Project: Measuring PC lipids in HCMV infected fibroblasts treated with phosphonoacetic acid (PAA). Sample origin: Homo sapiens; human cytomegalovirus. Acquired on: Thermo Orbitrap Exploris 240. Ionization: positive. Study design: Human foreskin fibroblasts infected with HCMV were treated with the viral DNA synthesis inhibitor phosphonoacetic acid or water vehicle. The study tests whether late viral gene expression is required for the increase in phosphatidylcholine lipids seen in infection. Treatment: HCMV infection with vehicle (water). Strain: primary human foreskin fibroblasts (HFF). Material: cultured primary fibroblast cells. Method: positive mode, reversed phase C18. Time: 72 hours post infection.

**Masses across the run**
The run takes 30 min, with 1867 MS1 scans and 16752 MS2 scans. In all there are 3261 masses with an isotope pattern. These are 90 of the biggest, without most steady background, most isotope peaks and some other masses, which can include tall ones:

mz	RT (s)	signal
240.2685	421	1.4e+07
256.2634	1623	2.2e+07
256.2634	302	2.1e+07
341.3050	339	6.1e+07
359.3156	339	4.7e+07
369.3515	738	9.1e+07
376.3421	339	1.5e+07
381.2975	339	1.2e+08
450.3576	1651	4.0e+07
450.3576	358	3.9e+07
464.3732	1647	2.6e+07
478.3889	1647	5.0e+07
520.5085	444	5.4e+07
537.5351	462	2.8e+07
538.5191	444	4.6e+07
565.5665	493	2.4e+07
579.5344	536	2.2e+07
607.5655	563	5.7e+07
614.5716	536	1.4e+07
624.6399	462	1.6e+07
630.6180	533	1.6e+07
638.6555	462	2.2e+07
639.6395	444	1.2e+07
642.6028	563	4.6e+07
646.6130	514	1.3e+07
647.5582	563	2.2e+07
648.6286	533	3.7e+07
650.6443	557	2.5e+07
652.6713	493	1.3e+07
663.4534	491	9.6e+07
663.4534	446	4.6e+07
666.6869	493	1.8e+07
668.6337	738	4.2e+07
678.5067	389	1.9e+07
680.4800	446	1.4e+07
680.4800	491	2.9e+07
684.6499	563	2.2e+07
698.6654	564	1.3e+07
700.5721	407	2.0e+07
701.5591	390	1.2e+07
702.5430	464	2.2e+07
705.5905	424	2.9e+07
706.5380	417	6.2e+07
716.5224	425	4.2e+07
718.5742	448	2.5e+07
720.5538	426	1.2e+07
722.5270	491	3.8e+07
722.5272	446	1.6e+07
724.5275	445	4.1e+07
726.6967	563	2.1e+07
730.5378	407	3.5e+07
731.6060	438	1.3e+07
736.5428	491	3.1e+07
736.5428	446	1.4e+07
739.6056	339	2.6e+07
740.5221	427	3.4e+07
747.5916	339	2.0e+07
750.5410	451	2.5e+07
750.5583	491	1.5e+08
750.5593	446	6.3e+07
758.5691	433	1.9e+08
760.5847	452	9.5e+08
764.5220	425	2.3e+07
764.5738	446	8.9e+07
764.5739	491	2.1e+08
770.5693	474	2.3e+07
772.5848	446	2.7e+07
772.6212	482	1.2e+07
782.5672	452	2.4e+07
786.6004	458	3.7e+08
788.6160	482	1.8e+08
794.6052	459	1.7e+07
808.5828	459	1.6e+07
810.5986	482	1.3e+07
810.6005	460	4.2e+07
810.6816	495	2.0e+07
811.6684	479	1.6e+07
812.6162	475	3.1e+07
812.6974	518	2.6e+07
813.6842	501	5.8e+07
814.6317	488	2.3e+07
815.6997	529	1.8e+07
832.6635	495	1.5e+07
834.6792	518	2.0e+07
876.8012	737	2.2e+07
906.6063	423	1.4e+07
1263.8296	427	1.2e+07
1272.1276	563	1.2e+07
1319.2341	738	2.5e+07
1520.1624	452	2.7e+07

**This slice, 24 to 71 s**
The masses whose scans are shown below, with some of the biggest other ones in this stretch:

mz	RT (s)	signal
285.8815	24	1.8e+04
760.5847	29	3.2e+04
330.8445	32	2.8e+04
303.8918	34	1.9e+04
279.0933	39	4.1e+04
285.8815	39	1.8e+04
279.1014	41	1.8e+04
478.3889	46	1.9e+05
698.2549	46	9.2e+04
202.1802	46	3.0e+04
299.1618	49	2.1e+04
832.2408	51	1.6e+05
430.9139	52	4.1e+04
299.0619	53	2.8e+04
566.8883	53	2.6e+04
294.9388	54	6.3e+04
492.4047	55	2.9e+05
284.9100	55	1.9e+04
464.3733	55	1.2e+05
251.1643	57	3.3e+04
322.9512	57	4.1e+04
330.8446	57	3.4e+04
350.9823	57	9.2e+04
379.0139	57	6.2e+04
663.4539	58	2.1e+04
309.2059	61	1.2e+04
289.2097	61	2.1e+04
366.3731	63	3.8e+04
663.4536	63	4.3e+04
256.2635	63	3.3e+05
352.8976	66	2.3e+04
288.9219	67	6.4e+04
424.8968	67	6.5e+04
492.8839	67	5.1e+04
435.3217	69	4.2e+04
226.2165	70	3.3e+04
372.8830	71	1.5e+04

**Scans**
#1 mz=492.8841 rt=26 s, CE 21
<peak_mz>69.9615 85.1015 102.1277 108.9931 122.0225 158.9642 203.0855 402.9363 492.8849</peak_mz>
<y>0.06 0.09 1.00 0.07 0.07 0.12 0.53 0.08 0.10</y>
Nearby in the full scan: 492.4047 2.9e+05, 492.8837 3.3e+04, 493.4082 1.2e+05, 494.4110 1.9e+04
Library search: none. Formula: undetermined. The spectrum may be mixed.

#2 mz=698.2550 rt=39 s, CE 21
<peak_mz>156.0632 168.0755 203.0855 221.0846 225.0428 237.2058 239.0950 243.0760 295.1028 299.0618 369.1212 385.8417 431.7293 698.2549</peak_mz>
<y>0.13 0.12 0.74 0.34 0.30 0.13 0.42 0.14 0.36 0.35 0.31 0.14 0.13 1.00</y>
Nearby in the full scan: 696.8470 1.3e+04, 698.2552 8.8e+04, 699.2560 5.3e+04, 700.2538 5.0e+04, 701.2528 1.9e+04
Reads as siloxane background ion. This scan alone may not settle the call. Confidence 0.93.

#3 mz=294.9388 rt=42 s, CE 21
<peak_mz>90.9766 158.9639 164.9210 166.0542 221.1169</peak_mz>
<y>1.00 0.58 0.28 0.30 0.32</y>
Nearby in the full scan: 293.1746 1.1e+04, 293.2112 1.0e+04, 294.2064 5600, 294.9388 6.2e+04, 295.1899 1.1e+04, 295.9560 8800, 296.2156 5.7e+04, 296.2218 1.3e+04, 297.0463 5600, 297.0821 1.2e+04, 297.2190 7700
Reads as salt cluster ion. Confidence 0.65.

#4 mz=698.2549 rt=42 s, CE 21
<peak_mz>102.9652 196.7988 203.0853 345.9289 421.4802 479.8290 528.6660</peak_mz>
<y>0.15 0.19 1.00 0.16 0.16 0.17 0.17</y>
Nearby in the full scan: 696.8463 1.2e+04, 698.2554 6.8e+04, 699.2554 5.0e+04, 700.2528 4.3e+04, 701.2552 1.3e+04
Reads as siloxane background ion. This scan alone may not settle the call. Confidence 0.93.

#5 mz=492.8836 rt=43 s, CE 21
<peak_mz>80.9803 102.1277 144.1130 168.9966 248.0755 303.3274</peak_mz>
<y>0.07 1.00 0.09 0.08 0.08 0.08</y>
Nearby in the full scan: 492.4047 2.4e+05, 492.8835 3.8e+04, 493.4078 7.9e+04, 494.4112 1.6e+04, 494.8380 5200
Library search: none. Formula: undetermined. The spectrum may be mixed.

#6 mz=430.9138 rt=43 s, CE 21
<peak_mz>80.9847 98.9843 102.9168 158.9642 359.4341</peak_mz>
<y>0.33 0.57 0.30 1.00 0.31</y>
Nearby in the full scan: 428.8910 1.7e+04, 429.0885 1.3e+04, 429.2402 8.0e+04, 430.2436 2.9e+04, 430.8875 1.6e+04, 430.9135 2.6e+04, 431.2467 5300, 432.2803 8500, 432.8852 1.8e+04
Reads as salt cluster ion. Confidence 0.65. The spectrum may be mixed.

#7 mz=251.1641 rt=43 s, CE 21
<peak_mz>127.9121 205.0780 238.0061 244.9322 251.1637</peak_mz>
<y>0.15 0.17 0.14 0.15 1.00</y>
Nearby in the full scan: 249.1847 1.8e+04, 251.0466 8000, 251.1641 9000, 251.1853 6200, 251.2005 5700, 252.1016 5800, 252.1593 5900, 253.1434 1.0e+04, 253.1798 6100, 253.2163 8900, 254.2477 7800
Best ion formula, uncertain: C15H23O3+. The spectrum may be mixed.

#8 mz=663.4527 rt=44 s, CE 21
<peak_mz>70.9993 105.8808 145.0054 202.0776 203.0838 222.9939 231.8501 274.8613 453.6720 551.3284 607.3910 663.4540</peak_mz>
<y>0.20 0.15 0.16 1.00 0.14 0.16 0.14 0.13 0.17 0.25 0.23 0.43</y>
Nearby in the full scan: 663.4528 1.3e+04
[M+H]+ of C42H63O4P; probably Tris(2,4-di-tert-butylphenyl)phosphate, CC(C)(C)c1ccc(OP(=O)(Oc2ccc(C(C)(C)C)cc2C(C)(C)C)Oc2ccc(C(C)(C)C)cc2C(C)(C)C)c(C(C)(C)C)c1 or a near isomer. This scan alone may not settle the call. Confidence 0.76.
Possible structures for C42H63O4P [M+H]+ (probability): Tris(2,4-di-tert-butylphenyl)phosphate, CC(C)(C)c1ccc(OP(=O)(Oc2ccc(C(C)(C)C)cc2C(C)(C)C)Oc2ccc(C(C)(C)C)cc2C(C)(C)C)c(C(C)(C)C)c1 (0.30); something else (0.70)
Peak formulas, by exact mass: 663.4540 C42H64O4P+ precursor; 607.3910 C38H56O4P+; 551.3284 C34H48O4P+; 202.0776 C16H10+•; 145.0054 C5H6O3P+

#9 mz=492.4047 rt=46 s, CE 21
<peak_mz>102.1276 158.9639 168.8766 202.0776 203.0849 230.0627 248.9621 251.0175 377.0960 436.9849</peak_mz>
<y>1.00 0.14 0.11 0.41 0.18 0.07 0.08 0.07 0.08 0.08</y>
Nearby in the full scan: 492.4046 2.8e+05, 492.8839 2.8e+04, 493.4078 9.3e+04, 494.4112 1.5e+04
[M+H]+ of C30H53NO4; a weak lead is CCCCCCNC(=O)CCC(C)C1CCC2C3C(O)CC4CC(O)CCC4(C)C3CC(O)C12C or something close to it. This scan alone may not settle the call. Confidence 0.67.
Possible structures for C30H53NO4 [M+H]+ (probability): CCCCCCNC(=O)CCC(C)C1CCC2C3C(O)CC4CC(O)CCC4(C)C3CC(O)C12C (0.36); CCCCCCNC(=O)CCC(C)C1CCC2C3C(O)C(O)C4CC(O)CCC4(C)C3CCC12C (in silico) (0.05); something else (0.59)
Peak formulas, by exact mass: 102.1276 C6H16N+

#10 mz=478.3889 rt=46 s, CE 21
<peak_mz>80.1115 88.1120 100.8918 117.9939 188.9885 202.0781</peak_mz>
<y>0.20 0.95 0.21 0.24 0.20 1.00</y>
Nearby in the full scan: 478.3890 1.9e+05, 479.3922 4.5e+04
The ion is C29H52NO4+. This scan alone may not settle the call.

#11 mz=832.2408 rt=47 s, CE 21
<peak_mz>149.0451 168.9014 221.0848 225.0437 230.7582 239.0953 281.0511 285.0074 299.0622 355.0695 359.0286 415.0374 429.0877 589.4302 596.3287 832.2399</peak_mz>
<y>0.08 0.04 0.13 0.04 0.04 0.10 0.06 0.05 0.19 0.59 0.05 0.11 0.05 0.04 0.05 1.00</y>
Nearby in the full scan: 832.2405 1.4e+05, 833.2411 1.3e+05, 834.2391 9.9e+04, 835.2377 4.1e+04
Reads as siloxane background ion. Confidence 0.95.

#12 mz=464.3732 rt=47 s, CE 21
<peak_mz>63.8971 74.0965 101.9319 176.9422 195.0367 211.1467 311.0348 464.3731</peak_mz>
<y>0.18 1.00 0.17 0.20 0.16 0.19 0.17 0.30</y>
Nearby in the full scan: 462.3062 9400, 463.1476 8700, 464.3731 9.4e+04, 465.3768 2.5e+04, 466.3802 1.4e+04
Best ion formula, uncertain: C28H50NO4+. This scan alone may not settle the call.

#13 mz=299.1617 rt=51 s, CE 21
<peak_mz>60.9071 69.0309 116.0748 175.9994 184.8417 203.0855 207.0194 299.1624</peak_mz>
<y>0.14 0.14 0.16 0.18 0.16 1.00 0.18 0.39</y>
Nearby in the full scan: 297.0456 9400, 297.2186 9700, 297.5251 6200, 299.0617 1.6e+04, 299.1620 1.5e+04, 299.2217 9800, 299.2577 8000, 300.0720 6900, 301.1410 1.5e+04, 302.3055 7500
Best ion formula, uncertain: C17H24NaO3+. Another ion of the same compound would help confirm this. Some main peaks are unassigned, so the spectrum may be mixed. The spectrum may be mixed.

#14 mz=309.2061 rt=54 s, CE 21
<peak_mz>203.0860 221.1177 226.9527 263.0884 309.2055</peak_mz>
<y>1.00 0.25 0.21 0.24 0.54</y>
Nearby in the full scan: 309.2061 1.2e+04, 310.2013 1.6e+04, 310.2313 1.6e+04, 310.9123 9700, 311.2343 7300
Best ion formula, uncertain: C18H29O4+. Some main peaks are unassigned, so the spectrum may be mixed.

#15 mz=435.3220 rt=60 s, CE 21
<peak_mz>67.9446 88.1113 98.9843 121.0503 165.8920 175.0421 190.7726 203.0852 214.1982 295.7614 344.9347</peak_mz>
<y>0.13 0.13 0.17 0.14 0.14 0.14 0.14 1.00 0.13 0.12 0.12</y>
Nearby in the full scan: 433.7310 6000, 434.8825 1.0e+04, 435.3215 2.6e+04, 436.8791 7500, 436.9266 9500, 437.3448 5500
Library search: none. Ranked ion formulas (unconfirmed): C25H43N2O4+ 0.10.

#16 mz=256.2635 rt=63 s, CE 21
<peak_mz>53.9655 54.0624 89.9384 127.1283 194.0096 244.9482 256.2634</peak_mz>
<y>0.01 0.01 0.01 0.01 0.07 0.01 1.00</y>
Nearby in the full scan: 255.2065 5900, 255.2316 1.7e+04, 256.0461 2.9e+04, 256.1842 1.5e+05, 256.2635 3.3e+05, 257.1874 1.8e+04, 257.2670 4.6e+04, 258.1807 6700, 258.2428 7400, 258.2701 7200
Best ion formula, uncertain: C16H34NO+.

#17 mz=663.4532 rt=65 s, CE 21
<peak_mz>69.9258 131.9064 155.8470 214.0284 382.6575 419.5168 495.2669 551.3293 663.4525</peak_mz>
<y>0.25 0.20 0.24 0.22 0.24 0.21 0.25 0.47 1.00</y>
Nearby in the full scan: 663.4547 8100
[M+H]+ of C42H63O4P; probably Tris(2,4-di-tert-butylphenyl)phosphate, CC(C)(C)c1ccc(OP(=O)(Oc2ccc(C(C)(C)C)cc2C(C)(C)C)Oc2ccc(C(C)(C)C)cc2C(C)(C)C)c(C(C)(C)C)c1 or a near isomer.

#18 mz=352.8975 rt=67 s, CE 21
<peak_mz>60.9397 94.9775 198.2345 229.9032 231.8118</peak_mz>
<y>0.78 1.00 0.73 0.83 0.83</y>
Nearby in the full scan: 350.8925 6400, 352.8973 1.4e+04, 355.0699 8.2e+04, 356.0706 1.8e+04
Reads as inorganic or metal-containing ion. Confidence 0.65.

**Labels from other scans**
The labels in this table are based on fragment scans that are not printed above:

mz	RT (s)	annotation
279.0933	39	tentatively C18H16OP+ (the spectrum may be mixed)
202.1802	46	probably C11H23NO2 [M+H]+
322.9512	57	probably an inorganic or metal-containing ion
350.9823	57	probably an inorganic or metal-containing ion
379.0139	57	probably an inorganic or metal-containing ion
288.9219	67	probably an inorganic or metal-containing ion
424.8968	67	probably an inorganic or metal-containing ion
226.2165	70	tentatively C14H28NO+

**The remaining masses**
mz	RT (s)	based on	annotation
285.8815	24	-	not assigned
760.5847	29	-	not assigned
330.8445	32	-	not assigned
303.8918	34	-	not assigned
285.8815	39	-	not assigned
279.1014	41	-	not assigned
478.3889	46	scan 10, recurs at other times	probably C29H52NO4+ (perhaps background, or a peak's tail)
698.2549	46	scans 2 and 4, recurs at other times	probably a siloxane background ion (perhaps background, or a peak's tail)
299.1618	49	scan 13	tentatively C17H24NaO3+ (the spectrum may be mixed)
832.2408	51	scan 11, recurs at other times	probably a siloxane background ion (perhaps background, or a peak's tail)
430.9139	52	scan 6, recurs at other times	probably a salt cluster ion (perhaps background, or a peak's tail)
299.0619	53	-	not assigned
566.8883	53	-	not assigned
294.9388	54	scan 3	probably a salt cluster ion
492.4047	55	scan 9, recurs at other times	tentatively CCCCCCNC(=O)CCC(C)C1CCC2C3C(O)CC4CC(O)CCC4(C)C3CC(O)C12C or an isomer, C30H53NO4 [M+H]+ (perhaps background, or a peak's tail)
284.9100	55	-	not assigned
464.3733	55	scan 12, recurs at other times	tentatively C28H50NO4+ (perhaps background, or a peak's tail)
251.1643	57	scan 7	tentatively C15H23O3+ (the spectrum may be mixed)
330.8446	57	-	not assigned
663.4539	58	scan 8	likely Tris(2,4-di-tert-butylphenyl)phosphate or an isomer, C42H63O4P [M+H]+, usually a lab contaminant
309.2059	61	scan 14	tentatively C18H29O4+ (the spectrum may be mixed)
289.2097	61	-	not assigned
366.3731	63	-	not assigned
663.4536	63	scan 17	likely Tris(2,4-di-tert-butylphenyl)phosphate or an isomer, C42H63O4P [M+H]+, usually a lab contaminant
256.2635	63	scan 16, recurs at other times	tentatively C16H34NO+ (perhaps background, or a peak's tail)
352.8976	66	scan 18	probably an inorganic or metal-containing ion
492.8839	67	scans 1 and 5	not assigned
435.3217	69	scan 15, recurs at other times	not assigned (perhaps background, or a peak's tail)
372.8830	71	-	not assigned